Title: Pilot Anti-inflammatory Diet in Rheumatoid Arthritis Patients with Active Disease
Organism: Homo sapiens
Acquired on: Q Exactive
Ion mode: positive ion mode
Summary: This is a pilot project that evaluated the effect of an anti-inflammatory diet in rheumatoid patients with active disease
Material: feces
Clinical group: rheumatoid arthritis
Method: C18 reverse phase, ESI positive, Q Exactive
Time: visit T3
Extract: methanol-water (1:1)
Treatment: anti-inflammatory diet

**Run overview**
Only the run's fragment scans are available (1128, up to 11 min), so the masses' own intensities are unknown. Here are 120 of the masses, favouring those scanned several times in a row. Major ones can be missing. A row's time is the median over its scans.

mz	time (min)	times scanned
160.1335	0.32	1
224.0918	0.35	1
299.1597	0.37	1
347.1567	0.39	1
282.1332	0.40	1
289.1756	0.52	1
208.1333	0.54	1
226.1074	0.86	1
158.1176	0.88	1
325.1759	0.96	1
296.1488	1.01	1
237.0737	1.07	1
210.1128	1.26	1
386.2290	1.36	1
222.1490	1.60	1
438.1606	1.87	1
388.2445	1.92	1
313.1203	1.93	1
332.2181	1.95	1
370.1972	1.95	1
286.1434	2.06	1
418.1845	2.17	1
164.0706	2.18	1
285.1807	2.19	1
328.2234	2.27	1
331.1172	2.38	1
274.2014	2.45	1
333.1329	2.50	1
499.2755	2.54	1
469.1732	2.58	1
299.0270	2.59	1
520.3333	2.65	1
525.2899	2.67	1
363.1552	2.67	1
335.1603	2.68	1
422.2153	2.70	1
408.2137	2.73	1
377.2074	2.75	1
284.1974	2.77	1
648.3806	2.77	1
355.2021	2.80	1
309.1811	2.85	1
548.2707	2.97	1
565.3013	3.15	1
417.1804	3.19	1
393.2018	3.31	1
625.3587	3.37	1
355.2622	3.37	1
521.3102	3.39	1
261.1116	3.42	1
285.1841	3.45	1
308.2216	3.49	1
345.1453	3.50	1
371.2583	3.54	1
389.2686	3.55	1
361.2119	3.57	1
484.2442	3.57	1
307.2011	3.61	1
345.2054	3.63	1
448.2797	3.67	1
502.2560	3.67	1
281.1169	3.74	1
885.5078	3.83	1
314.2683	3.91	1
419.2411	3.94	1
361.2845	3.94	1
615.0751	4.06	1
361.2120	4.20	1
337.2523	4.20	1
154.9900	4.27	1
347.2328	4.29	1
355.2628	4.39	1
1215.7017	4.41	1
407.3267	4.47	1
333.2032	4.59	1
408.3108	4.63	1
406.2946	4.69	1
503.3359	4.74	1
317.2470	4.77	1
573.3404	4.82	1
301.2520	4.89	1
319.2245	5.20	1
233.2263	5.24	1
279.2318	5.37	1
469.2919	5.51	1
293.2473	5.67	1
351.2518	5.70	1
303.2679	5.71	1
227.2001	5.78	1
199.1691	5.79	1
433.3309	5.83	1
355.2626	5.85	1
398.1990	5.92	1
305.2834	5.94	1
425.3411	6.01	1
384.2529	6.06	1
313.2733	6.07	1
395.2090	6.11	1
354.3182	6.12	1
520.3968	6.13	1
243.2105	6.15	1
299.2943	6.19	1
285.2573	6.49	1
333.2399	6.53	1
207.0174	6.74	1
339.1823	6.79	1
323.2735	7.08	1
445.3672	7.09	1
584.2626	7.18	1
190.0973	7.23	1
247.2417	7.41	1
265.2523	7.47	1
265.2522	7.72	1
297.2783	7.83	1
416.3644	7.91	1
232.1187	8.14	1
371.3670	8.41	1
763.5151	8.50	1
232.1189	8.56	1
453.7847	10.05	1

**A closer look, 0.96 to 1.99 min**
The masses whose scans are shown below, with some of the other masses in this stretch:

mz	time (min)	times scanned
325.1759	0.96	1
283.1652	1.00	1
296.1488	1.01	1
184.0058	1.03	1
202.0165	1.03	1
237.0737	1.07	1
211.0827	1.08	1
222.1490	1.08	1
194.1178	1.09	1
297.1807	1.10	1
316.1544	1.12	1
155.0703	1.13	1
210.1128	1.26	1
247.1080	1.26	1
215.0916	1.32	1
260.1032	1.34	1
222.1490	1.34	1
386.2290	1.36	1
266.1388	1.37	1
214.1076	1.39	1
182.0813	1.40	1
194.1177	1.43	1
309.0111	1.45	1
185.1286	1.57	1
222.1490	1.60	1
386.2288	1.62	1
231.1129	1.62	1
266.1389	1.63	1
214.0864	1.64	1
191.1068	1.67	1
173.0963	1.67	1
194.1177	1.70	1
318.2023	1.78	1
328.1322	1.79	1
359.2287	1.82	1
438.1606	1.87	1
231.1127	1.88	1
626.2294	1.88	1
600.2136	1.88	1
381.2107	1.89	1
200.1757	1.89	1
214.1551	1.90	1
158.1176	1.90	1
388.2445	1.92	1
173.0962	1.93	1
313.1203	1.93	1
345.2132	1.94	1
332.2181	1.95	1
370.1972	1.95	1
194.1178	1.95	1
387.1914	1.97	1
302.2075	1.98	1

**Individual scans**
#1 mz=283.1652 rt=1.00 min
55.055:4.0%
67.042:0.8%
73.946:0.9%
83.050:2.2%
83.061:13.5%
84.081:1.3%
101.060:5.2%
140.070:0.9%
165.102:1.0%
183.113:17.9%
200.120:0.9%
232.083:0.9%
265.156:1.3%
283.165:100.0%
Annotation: Tentative composition C14H23N2O4+.
Ranked candidates for C14H23N2O4 [M]+: Cc1n(CCCCC(=O)O)cc[n+]1CCCCC(=O)O (in silico) (16%) | not listed (84%)
Annotated peaks: m/z 55.055 C4H7+ | m/z 83.050 C5H7O+ | m/z 83.061 C4H7N2+ | m/z 84.081 C5H10N+ | m/z 101.060 C5H9O2+ | m/z 140.070 C7H10NO2+ | m/z 165.102 C9H13N2O+ | m/z 183.113 C9H15N2O2+ | m/z 265.156 C14H21N2O3+ (loss of H2O) | m/z 283.165 precursor

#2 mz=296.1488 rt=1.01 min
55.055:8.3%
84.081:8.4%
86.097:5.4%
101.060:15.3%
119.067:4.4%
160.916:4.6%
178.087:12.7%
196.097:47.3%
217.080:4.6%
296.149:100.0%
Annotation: Tentative composition C15H22NO5+.
Annotated peaks: m/z 55.055 C4H7+ | m/z 84.081 C5H10N+ | m/z 86.097 C5H12N+ | m/z 101.060 C5H9O2+ | m/z 178.087 C10H12NO2+ | m/z 196.097 C10H14NO3+ | m/z 296.149 precursor

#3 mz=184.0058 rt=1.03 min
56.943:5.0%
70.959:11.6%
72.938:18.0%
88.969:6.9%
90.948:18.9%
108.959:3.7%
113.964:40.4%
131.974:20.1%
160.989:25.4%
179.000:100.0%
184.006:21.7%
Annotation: Reads as inorganic or metal-containing ion.

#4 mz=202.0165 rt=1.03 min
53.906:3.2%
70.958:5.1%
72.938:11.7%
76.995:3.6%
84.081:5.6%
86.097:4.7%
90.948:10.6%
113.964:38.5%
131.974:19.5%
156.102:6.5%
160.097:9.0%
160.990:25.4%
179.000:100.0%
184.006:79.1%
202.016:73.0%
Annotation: Probably not a sample metabolite as such: iron adduct ion, FeC6H12NO3+.

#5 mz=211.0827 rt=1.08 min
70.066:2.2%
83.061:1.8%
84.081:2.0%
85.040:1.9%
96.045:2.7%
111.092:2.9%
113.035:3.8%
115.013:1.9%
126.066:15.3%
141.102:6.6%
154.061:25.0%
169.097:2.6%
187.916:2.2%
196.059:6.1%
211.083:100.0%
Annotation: [M+H]+ of C8H10N4O3, probably 1,3,7-trimethyluric acid, Cn1c(=O)c2c(nc(O)n2C)n(C)c1=O. Likely class: Imidazopyrimidines.
Ranked candidates for C8H10N4O3 [M+H]+: 1,3,7-trimethyluric acid, Cn1c(=O)c2c(nc(O)n2C)n(C)c1=O (72%) | 1,3,9-trimethyluric acid, Cn1c(=O)c2[nH]c(=O)n(C)c2n(C)c1=O (6%) | 1,7,9-trimethyl-3H-purine-2,6,8-trione, Cn1c(=O)[nH]c2c(c1=O)n(C)c(=O)n2C (6%) | not listed (16%)
Annotated peaks: m/z 70.066 C4H8N+ | m/z 83.061 C4H7N2+ | m/z 84.081 C5H10N+ | m/z 85.040 C3H5N2O+ | m/z 96.045 C5H6NO+ | m/z 111.092 C6H11N2+ (loss of C2N2O3) | m/z 113.035 C4H5N2O2+ (loss of C4H6N2O) | m/z 115.013 C3H3N2O3+ (loss of C5H8N2) | m/z 126.066 C5H8N3O+ (loss of C3H3NO2) | m/z 154.061 C6H8N3O2+ (loss of C2H3NO) | m/z 196.059 C7H8N4O3+• | m/z 211.083 precursor

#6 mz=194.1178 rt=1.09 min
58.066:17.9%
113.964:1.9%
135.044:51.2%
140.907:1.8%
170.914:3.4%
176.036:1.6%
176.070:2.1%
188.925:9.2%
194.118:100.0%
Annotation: Tentatively (4-carboxyphenyl)methyl-trimethylazanium, C[N+](C)(C)Cc1ccc(C(=O)O)cc1 (C11H16NO2, [M]+).
Ranked candidates for C11H16NO2 [M]+: (4-carboxyphenyl)methyl-trimethylazanium, C[N+](C)(C)Cc1ccc(C(=O)O)cc1 (67%) | (3-carboxyphenyl)methyl-trimethylazanium, C[N+](C)(C)Cc1cccc(C(=O)O)c1 (3%) | not listed (30%)
Annotated peaks: m/z 58.066 C3H8N+ | m/z 135.044 C8H7O2+ (loss of C3H9N) | m/z 194.118 precursor

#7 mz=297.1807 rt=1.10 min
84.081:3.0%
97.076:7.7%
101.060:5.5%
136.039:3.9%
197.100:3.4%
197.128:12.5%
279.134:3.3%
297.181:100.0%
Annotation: Tentative composition C15H25N2O4+. This scan alone may not settle the call.
Annotated peaks: m/z 84.081 C5H10N+ | m/z 97.076 C5H9N2+ | m/z 101.060 C5H9O2+ | m/z 136.039 C7H6NO2+ | m/z 197.128 C10H17N2O2+ | m/z 297.181 precursor

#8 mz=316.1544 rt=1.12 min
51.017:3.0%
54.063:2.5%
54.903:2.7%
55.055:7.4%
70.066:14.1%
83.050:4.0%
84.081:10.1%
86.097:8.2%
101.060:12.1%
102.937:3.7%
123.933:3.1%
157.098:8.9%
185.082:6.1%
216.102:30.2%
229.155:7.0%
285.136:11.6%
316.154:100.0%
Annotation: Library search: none. Candidate ion formulas, none certain: C18H22NO4+, score 0.91. Under C18H22NO4+: assigned product ions: 216.102 C13H14NO2+, 185.082 C9H13O4+, 101.060 C5H9O2+, 86.097 C5H12N+, 84.081 C5H10N+, 83.050 C5H7O+, 70.066 C4H8N+, 55.055 C4H7+.

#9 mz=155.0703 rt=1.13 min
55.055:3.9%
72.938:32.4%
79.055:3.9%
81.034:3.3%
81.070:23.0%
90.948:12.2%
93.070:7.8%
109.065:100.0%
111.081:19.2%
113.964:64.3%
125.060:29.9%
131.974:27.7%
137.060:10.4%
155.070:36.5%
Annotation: Ion formula C8H11O3+; adduct and structure open.
Annotated peaks: m/z 81.070 C6H9+ (loss of C2H2O3) | m/z 93.070 C7H9+ (loss of CH2O3) | m/z 109.065 C7H9O+ (loss of CH2O2) | m/z 111.081 C7H11O+ (loss of CO2) | m/z 125.060 C7H9O2+ (loss of CH2O) | m/z 137.060 C8H9O2+ (loss of H2O) | m/z 155.070 precursor

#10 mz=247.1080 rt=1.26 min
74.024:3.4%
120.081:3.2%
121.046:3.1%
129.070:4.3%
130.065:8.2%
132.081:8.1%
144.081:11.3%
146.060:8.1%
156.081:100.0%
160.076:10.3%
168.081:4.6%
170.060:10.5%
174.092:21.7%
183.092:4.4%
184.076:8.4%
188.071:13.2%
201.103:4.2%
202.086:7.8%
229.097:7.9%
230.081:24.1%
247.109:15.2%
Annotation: C13H15N2O3+; most likely C13H14N2O3 as [M+H]+. No structure assigned.
Ranked candidates for C13H14N2O3 [M+H]+: O=C(O)C1Cc2c([nH]c3ccccc23)C(CO)N1 (43%) | 2-amino-5-(1H-indol-3-yl)-4-oxopentanoic acid, NC(CC(=O)Cc1c[nH]c2ccccc12)C(=O)O (4%) | not listed (53%)
Annotated peaks: m/z 129.070 C10H9+ | m/z 130.065 C9H8N+ | m/z 132.081 C9H10N+ | m/z 144.081 C10H10N+ | m/z 146.060 C9H8NO+ | m/z 156.081 C11H10N+ (loss of C2H5NO3) | m/z 160.076 C10H10NO+ (loss of C3H5NO2) | m/z 168.081 C12H10N+ (loss of CH5NO3) | m/z 170.060 C11H8NO+ (loss of C2H7NO2) | m/z 174.092 C11H12NO+ (loss of C2H3NO2) | m/z 183.092 C12H11N2+ (loss of CH2O2 + H2O) | m/z 184.076 C12H10NO+ (loss of CH5NO2) | m/z 188.071 C11H10NO2+ (loss of C2H5NO) | m/z 201.103 C12H13N2O+ (loss of CH2O2) | m/z 202.086 C12H12NO2+ (loss of CH3NO) | m/z 229.097 C13H13N2O2+ (loss of H2O) | m/z 230.081 C13H12NO3+ (loss of NH3) | m/z 247.109 precursor

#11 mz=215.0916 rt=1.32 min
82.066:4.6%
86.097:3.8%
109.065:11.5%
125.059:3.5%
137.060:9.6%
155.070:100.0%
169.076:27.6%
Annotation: Tentative composition C10H15O5+.
Annotated peaks: m/z 109.065 C7H9O+ | m/z 137.060 C8H9O2+ (loss of C2H6O3) | m/z 155.070 C8H11O3+ (loss of C2H4O2)

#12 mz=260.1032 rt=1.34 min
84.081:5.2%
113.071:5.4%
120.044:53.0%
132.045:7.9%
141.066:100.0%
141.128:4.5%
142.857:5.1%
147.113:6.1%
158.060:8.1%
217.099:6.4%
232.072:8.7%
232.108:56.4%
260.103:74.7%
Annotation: Tentative composition C13H14N3O3+.
Annotated peaks: m/z 84.081 C5H10N+ | m/z 113.071 C5H9N2O+ | m/z 120.044 C7H6NO+ | m/z 132.045 C8H6NO+ | m/z 141.066 C6H9N2O2+ | m/z 158.060 C10H8NO+ | m/z 232.072 C11H10N3O3+ (loss of C2H4) | m/z 232.108 C12H14N3O2+ (loss of CO) | m/z 260.103 precursor

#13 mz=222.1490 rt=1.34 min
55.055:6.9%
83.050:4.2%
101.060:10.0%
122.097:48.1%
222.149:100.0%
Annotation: Ion formula C13H20NO2+; adduct and structure open.
Ranked candidates for C13H20NO2 [M]+: Cc1cc(C)[n+](CCCCC(=O)O)c(C)c1 (in silico) (14%) | not listed (86%)
Annotated peaks: m/z 55.055 C4H7+ | m/z 83.050 C5H7O+ | m/z 101.060 C5H9O2+ | m/z 122.097 C8H12N+ | m/z 222.149 precursor

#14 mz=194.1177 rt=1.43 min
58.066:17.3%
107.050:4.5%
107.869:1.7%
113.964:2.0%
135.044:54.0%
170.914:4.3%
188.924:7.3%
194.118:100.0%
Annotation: Tentatively (4-carboxyphenyl)methyl-trimethylazanium, C[N+](C)(C)Cc1ccc(C(=O)O)cc1 (C11H16NO2, [M]+).
Ranked candidates for C11H16NO2 [M]+: (4-carboxyphenyl)methyl-trimethylazanium, C[N+](C)(C)Cc1ccc(C(=O)O)cc1 (57%) | (3-carboxyphenyl)methyl-trimethylazanium, C[N+](C)(C)Cc1cccc(C(=O)O)c1 (6%) | not listed (37%)
Annotated peaks: m/z 58.066 C3H8N+ | m/z 107.050 C7H7O+ (loss of C4H9NO) | m/z 135.044 C8H7O2+ (loss of C3H9N) | m/z 194.118 precursor

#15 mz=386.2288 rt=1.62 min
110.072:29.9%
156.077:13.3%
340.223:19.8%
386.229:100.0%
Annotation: Tentative composition C18H32N3O6+. Likely class: Carboxylic acids and derivatives.
Annotated peaks: m/z 110.072 C5H8N3+ | m/z 156.077 C6H10N3O2+ | m/z 340.223 C17H30N3O4+ (loss of CH2O2) | m/z 386.229 precursor

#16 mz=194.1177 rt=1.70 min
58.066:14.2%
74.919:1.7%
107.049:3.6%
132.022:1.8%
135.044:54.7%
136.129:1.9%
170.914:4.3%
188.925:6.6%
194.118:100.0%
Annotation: Tentatively (4-carboxyphenyl)methyl-trimethylazanium, C[N+](C)(C)Cc1ccc(C(=O)O)cc1 (C11H16NO2, [M]+).
Ranked candidates for C11H16NO2 [M]+: (4-carboxyphenyl)methyl-trimethylazanium, C[N+](C)(C)Cc1ccc(C(=O)O)cc1 (56%) | (3-carboxyphenyl)methyl-trimethylazanium, C[N+](C)(C)Cc1cccc(C(=O)O)c1 (6%) | not listed (38%)
Annotated peaks: m/z 58.066 C3H8N+ | m/z 107.049 C7H7O+ (loss of C4H9NO) | m/z 135.044 C8H7O2+ (loss of C3H9N) | m/z 194.118 precursor

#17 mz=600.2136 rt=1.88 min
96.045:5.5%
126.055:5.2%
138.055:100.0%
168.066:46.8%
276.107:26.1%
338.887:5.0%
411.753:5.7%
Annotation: Ion formula C23H38NO17+; adduct and structure open.
Annotated peaks: m/z 96.045 C5H6NO+ | m/z 126.055 C6H8NO2+ | m/z 138.055 C7H8NO2+ | m/z 168.066 C8H10NO3+

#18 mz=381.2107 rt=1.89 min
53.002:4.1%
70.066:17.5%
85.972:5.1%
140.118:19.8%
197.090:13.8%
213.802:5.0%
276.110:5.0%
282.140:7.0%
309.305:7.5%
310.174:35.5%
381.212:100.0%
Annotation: C16H30N4NaO5+; most likely C16H30N4O5 as [M+Na]+. No structure assigned.
Annotated peaks: m/z 53.002 C3HO+ | m/z 70.066 C4H8N+ | m/z 140.118 C7H14N3+ | m/z 197.090 C7H14N2NaO3+ | m/z 310.174 C13H25N3NaO4+ (loss of C3H5NO) | m/z 381.212 precursor

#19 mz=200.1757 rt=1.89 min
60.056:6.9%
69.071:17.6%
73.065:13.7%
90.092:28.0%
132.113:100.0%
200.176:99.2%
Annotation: C10H22N3O+; most likely C10H21N3O as [M+H]+. No structure assigned. Likely class: Organonitrogen compounds.
Ranked candidates for C10H21N3O [M+H]+: CC(C)=CCNC(=N)NCCCCO (in silico) (13%) | CC(C)=CCN(CCCCO)C(=N)N (in silico) (3%) | not listed (84%)
Annotated peaks: m/z 69.071 C5H9+ | m/z 73.065 C4H9O+ | m/z 90.092 C4H12NO+ | m/z 132.113 C5H14N3O+ (loss of C5H8) | m/z 200.176 precursor

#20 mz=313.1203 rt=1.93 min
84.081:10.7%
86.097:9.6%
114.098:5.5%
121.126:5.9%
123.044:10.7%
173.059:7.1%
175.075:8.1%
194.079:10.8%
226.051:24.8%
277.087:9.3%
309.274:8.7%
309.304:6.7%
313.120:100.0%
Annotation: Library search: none. No confident formula. Small ions: 123.044 C7H7O2+, 86.097 C5H12N+, 84.081 C5H10N+. Possible markers: 86.097 (leucine or isoleucine immonium), 84.081 (lysine or pipecolate immonium).

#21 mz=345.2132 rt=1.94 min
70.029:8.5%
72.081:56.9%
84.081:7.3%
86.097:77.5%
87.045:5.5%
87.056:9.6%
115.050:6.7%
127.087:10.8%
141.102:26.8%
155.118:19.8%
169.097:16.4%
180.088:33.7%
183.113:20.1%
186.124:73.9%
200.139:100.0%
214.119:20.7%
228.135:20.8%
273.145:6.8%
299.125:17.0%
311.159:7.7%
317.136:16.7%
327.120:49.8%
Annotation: C15H29N4O5+; most likely C15H28N4O5 as [M+H]+. No structure assigned.
Annotated peaks: m/z 70.029 C3H4NO+ | m/z 72.081 C4H10N+ | m/z 84.081 C5H10N+ | m/z 86.097 C5H12N+ | m/z 87.045 C4H7O2+ | m/z 87.056 C3H7N2O+ | m/z 115.050 C4H7N2O2+ | m/z 127.087 C6H11N2O+ | m/z 141.102 C7H13N2O+ | m/z 155.118 C8H15N2O+ | m/z 169.097 C8H13N2O2+ | m/z 183.113 C9H15N2O2+ | m/z 186.124 C8H16N3O2+ | m/z 200.139 C9H18N3O2+ | m/z 214.119 C9H16N3O3+ | m/z 228.135 C10H18N3O3+ | m/z 273.145 C12H21N2O5+ (loss of C3H8N2)

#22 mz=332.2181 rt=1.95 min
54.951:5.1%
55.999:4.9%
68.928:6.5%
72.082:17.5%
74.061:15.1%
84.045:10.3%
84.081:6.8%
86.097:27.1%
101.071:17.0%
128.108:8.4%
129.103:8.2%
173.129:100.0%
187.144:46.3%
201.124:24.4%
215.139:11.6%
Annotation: C15H30N3O5+; most likely C15H29N3O5 as [M+H]+. No structure assigned.
Ranked candidates for C15H29N3O5 [M+H]+: Thr-Val-Leu, CC(C)CC(NC(=O)C(NC(=O)C(N)C(C)O)C(C)C)C(=O)O (20%) | Thr-Val-Ile, CCC(C)C(NC(=O)C(NC(=O)C(N)C(C)O)C(C)C)C(=O)O (14%) | not listed (66%)
Annotated peaks: m/z 72.082 C4H10N+ | m/z 74.061 C3H8NO+ | m/z 84.045 C4H6NO+ | m/z 84.081 C5H10N+ | m/z 86.097 C5H12N+ | m/z 101.071 C4H9N2O+ | m/z 128.108 C7H14NO+ | m/z 129.103 C6H13N2O+ | m/z 173.129 C8H17N2O2+ | m/z 187.144 C9H19N2O2+ | m/z 201.124 C9H17N2O3+ | m/z 215.139 C10H19N2O3+

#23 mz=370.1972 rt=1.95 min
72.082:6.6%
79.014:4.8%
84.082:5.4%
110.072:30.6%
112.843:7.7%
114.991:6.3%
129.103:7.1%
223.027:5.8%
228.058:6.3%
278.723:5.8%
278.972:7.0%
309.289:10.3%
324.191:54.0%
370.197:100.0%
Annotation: Tentative composition C17H28N3O6+. This scan alone may not settle the call.

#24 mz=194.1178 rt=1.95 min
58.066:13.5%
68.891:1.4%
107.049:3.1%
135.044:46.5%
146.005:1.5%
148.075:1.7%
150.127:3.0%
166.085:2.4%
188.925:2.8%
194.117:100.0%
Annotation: Tentatively (4-carboxyphenyl)methyl-trimethylazanium, C[N+](C)(C)Cc1ccc(C(=O)O)cc1 (C11H16NO2, [M]+).
Ranked candidates for C11H16NO2 [M]+: (4-carboxyphenyl)methyl-trimethylazanium, C[N+](C)(C)Cc1ccc(C(=O)O)cc1 (56%) | (3-carboxyphenyl)methyl-trimethylazanium, C[N+](C)(C)Cc1cccc(C(=O)O)c1 (6%) | not listed (38%)
Annotated peaks: m/z 58.066 C3H8N+ | m/z 107.049 C7H7O+ (loss of C4H9NO) | m/z 135.044 C8H7O2+ (loss of C3H9N) | m/z 150.127 C10H16N+ (loss of CO2) | m/z 194.117 precursor

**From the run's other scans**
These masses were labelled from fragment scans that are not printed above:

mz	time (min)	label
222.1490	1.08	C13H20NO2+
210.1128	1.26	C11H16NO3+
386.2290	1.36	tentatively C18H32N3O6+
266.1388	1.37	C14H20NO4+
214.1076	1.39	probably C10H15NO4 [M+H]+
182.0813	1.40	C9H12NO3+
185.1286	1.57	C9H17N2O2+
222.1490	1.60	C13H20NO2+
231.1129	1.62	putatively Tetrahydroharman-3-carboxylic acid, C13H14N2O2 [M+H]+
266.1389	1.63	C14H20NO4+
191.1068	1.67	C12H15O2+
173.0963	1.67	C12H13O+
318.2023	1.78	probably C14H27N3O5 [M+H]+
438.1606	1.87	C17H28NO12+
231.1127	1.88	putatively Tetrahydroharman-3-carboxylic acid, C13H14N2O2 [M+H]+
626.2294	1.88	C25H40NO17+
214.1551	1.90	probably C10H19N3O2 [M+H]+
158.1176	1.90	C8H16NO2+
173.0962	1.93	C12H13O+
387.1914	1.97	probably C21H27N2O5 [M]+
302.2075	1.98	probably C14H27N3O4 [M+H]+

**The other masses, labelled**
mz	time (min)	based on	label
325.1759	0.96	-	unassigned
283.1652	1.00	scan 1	tentatively C14H23N2O4+
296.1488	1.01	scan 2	tentatively C15H22NO5+
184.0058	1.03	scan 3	probably an inorganic or metal-containing ion
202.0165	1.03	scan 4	probably an iron adduct ion
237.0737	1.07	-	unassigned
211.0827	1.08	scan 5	likely 1,3,7-trimethyluric acid, C8H10N4O3 [M+H]+
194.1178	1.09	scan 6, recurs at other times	tentatively (4-carboxyphenyl)methyl-trimethylazanium, C11H16NO2 [M]+, usually a lab contaminant (perhaps background, or a peak's tail)
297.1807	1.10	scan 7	tentatively C15H25N2O4+
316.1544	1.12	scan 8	unassigned
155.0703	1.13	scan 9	C8H11O3+
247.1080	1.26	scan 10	probably C13H14N2O3 [M+H]+
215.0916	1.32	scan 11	tentatively C10H15O5+
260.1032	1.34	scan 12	tentatively C13H14N3O3+
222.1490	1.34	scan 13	C13H20NO2+
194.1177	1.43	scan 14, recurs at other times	tentatively (4-carboxyphenyl)methyl-trimethylazanium, C11H16NO2 [M]+, usually a lab contaminant (perhaps background, or a peak's tail)
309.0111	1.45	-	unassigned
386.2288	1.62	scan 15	tentatively C18H32N3O6+
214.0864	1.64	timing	probably [M+H-NH3]+ of the molecule that gives 231.1129 (putatively Tetrahydroharman-3-carboxylic acid)
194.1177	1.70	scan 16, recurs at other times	tentatively (4-carboxyphenyl)methyl-trimethylazanium, C11H16NO2 [M]+, usually a lab contaminant (perhaps background, or a peak's tail)
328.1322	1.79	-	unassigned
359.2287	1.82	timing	probably [M+H]+ of the molecule that gives 381.2107 (C16H30N4O5)
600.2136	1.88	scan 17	C23H38NO17+
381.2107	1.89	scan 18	probably C16H30N4O5 [M+Na]+
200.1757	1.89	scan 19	probably C10H21N3O [M+H]+
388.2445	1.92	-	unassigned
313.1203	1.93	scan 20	unassigned
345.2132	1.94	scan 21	probably C15H28N4O5 [M+H]+
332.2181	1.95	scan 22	probably C15H29N3O5 [M+H]+
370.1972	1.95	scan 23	tentatively C17H28N3O6+
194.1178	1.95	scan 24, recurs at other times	tentatively (4-carboxyphenyl)methyl-trimethylazanium, C11H16NO2 [M]+, usually a lab contaminant (perhaps background, or a peak's tail)

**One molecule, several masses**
- At 1.62 min, 2 masses probably come from one molecule, putatively Tetrahydroharman-3-carboxylic acid (C13H14N2O2): 231.1129 [M+H]+ and 214.0864 [M+H-NH3]+.
- At 1.89 min, 2 masses probably come from one molecule, C16H30N4O5: 381.2107 [M+Na]+ and 359.2287 [M+H]+.